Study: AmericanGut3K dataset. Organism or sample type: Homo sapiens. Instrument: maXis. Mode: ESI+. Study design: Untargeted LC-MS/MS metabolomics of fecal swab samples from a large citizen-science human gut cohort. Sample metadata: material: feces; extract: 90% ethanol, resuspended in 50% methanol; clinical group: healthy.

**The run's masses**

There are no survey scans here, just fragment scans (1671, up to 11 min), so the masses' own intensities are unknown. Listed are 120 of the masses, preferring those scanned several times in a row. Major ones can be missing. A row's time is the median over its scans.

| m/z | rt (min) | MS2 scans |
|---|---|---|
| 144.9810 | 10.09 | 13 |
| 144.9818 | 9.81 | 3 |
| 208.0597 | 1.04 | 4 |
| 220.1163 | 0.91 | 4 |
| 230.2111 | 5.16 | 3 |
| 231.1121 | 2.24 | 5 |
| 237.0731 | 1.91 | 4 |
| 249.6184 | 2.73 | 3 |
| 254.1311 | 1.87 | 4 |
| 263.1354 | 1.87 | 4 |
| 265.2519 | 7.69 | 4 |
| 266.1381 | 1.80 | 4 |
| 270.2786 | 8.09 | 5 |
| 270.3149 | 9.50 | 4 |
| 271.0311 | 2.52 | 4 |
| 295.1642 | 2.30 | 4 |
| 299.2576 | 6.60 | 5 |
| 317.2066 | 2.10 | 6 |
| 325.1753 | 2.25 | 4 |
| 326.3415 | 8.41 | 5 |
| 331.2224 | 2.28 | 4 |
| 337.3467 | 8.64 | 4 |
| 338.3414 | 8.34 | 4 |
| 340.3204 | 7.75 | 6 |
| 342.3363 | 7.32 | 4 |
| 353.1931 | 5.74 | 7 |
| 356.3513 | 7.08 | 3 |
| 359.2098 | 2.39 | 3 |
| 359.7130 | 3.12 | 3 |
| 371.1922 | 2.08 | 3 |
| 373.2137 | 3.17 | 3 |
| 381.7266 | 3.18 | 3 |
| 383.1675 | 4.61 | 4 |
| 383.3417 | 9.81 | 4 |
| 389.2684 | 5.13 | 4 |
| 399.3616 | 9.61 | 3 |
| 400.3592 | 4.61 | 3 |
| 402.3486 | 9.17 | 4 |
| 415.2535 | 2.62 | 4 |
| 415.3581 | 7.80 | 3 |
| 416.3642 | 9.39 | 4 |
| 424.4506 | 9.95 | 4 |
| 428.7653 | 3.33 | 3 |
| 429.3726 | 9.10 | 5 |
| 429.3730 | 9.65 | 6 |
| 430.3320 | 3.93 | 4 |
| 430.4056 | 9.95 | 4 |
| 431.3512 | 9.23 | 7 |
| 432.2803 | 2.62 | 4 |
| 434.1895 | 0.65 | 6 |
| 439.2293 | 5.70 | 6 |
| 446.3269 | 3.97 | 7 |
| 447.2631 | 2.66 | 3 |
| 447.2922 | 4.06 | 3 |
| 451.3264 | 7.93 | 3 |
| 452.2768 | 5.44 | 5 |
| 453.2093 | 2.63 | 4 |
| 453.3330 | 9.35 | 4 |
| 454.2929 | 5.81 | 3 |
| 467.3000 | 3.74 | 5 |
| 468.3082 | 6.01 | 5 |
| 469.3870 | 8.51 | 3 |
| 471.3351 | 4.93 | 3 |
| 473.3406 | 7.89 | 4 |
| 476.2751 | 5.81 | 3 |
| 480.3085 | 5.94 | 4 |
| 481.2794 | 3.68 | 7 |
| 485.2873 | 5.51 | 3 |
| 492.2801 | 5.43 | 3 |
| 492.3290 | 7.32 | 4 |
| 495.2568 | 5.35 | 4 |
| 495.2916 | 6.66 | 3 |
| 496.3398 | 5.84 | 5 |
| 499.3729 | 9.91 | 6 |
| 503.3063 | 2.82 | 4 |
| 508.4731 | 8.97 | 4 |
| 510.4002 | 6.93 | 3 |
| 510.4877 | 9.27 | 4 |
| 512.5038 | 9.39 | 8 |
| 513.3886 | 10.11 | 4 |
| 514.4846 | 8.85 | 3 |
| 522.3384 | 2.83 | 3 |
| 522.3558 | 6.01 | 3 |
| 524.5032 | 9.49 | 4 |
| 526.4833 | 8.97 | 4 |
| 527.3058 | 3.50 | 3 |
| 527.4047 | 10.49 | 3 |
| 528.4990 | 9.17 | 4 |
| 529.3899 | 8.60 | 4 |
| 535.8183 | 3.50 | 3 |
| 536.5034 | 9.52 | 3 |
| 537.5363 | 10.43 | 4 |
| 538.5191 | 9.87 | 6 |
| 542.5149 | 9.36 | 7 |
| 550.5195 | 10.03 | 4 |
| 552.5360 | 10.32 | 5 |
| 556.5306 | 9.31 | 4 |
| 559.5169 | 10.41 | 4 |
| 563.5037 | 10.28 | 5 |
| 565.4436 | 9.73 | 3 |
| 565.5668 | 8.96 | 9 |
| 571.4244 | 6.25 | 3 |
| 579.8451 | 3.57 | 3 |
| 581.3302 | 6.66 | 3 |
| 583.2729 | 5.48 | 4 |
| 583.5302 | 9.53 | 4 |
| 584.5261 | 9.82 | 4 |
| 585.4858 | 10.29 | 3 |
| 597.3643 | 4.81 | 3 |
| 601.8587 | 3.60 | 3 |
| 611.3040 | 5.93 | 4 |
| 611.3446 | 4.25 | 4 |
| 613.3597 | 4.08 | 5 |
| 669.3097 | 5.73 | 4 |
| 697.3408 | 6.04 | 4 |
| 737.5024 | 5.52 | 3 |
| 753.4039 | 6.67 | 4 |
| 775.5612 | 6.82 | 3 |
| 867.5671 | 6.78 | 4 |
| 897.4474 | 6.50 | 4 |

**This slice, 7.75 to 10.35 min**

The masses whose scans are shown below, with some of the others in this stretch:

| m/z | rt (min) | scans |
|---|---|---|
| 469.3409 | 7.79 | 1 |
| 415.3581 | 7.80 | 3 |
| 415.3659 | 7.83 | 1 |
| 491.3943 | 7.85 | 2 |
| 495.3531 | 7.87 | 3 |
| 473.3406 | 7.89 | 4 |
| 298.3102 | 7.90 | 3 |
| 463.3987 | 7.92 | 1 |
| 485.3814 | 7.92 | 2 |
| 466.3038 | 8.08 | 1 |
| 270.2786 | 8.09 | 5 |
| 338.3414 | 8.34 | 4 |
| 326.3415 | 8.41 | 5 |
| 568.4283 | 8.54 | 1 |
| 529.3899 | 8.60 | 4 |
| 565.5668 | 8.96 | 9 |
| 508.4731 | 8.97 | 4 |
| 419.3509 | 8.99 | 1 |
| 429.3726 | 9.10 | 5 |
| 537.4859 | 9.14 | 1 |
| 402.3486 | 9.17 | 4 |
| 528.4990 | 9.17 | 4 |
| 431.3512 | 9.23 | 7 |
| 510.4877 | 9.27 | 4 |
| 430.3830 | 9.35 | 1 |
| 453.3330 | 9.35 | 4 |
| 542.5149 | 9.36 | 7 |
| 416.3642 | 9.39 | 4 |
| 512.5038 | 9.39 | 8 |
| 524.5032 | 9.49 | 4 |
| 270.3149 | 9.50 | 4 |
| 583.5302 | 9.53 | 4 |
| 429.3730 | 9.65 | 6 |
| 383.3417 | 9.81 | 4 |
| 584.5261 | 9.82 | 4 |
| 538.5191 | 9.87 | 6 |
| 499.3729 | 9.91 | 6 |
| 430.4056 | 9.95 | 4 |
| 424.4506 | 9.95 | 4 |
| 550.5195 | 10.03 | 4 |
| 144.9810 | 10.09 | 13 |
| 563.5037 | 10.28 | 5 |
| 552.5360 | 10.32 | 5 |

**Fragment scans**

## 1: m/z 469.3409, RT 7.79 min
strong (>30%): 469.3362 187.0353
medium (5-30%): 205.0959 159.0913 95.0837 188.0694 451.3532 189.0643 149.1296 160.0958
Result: By mass alone: 159.0913 C10H11N2+. Possible markers: 159.0913 (tryptophan immonium). No confident formula. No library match.

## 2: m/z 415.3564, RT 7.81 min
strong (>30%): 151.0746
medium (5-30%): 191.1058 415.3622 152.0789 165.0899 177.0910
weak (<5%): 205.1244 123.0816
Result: Assigned ions: 191.1058 C12H15O2+, 177.0910 C11H13O2+, 165.0899 C10H13O2+, 151.0746 C9H11O2+. Tentative composition C28H47O2+. Estimated probability 0.87.
Candidates for C28H46O2 [M+H]+, with the chance of each:
  CC(C)=CCCC(C)CCCC(C)CCCC1(C)CCc2cc(O)c(C)c(C)c2O1, p=28%
  CC(C)=CCCC(C)CCCC(C)CCCC1(C)CCc2c(C)c(O)cc(C)c2O1, p=13%
  something else, p=59%

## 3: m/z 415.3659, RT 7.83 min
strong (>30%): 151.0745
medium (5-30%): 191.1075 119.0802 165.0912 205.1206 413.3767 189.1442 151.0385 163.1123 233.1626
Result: By mass alone: 163.1123 C11H15O+, 119.0802 C4H11N2O2+. No confident formula. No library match.

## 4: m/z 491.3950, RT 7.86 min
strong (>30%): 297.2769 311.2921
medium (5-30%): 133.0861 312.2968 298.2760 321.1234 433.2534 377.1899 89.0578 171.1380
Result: Ion C27H55O7+, likely [M+H]+ of C27H54O7; structure open. This scan alone may not settle the call. Estimated probability 0.92.
Candidates for C27H54O7 [M+H]+, with the chance of each:
  CCCCCCCCCCCCCCCCC(=O)OCCOCCOCCOCCOCCO (in silico), p=15%
  something else, p=85%

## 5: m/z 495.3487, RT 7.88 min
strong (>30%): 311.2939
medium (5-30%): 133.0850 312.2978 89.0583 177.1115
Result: Tentative composition C32H47O4+. This scan alone may not settle the call. Estimated probability 0.75.

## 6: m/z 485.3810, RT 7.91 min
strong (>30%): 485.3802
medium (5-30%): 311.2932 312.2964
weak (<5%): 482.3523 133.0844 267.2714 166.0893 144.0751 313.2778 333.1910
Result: Tentative composition C28H53O6+. This scan alone may not settle the call. Estimated probability 0.77.
Candidates for C28H52O6 [M+H]+, with the chance of each:
  C=C(C)C(=O)OCCOCCOCCOC(=O)CCCCCCCCCCCCCCCCC, p=20%
  something else, p=80%

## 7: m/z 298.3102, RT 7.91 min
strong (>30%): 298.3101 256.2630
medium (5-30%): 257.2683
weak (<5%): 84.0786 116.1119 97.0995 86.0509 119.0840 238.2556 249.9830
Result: Losses from the precursor: C3H6 to 256.2630. Ion C19H40NO+, likely [M+H]+ of C19H39NO; structure open. This scan alone may not settle the call. Estimated probability 0.92.
Candidates for C19H39NO [M+H]+, with the chance of each:
  Hexadecanoic acid propylamide, CCCCCCCCCCCCCCCC(=O)NCCC, p=10%
  something else, p=90%

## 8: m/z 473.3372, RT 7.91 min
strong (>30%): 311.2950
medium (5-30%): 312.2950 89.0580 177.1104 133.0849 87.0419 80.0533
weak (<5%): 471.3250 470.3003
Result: Tentative composition C28H45N2O4+. This scan alone may not settle the call. Estimated probability 0.80.

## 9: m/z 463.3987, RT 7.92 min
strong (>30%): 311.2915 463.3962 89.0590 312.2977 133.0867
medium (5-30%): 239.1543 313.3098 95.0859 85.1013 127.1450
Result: The ion is C26H55O6+. This scan alone may not settle the call. Much of the strong signal is not assigned to this ion.

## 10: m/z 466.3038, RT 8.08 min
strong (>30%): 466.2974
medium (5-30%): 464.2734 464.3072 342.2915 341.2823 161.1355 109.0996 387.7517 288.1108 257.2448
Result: No confident formula. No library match.

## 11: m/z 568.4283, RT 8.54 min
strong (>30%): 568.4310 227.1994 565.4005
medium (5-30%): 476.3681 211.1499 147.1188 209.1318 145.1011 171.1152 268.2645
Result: By mass alone: 145.1011 C11H13+. No confident formula. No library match.

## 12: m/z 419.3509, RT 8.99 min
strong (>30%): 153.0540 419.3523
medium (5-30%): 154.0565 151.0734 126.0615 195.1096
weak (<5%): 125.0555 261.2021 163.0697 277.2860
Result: Ion C27H47O3+, likely [M+H]+ of C27H46O3; structure open. This scan alone may not settle the call. Estimated probability 0.76.

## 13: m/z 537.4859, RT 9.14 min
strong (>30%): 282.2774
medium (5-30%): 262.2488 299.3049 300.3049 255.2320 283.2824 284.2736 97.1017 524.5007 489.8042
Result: By mass alone: 97.1017 C7H13+. No confident formula. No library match.

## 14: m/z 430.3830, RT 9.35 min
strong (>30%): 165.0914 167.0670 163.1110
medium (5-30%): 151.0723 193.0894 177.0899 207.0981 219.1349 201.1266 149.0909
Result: By mass alone: 149.0909 C5H13N2O3+. No confident formula. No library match.

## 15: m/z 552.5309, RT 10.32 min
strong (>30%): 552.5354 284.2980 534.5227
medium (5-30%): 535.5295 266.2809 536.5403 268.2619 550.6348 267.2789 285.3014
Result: Tentative composition C35H70NO3+. This scan alone may not settle the call.

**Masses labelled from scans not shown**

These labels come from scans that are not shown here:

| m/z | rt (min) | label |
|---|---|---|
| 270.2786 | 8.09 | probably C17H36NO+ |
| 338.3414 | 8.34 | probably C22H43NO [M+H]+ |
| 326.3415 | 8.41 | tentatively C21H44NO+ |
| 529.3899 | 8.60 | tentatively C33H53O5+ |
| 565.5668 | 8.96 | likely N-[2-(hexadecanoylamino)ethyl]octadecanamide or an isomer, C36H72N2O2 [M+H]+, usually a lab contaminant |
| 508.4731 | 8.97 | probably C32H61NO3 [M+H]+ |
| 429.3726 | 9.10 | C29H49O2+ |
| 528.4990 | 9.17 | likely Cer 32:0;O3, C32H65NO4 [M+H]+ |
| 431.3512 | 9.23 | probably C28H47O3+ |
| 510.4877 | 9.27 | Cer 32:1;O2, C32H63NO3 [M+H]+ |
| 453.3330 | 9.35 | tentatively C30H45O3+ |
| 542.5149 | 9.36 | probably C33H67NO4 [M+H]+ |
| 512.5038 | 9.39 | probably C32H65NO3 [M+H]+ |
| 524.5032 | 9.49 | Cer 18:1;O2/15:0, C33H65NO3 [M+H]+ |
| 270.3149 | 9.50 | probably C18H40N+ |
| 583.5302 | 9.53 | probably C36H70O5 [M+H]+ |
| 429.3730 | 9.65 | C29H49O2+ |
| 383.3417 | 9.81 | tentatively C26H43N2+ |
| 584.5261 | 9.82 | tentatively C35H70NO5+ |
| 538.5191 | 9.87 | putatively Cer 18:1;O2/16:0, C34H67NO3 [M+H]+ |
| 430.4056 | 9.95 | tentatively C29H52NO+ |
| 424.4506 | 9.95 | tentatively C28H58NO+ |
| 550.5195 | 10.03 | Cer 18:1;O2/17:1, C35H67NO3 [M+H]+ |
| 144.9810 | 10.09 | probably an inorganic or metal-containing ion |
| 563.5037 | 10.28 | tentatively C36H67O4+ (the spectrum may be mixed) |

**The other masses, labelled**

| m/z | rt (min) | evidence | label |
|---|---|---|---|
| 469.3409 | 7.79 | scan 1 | no label |
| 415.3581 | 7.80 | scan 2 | tentatively C28H47O2+ |
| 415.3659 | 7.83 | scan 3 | no label |
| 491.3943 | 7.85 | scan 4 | probably C27H54O7 [M+H]+ |
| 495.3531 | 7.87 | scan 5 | tentatively C32H47O4+ |
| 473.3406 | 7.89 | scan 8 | tentatively C28H45N2O4+ |
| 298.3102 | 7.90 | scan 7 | probably C19H39NO [M+H]+ |
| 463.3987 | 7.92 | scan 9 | probably C26H55O6+ (the spectrum may be mixed) |
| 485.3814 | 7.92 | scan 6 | tentatively C28H53O6+ |
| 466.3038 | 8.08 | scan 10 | no label |
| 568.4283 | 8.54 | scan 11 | no label |
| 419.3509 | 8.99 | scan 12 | probably C27H46O3 [M+H]+ |
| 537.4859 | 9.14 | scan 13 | no label |
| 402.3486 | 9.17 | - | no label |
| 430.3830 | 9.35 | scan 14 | no label |
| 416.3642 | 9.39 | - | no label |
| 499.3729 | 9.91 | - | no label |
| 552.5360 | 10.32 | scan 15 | tentatively C35H70NO3+ |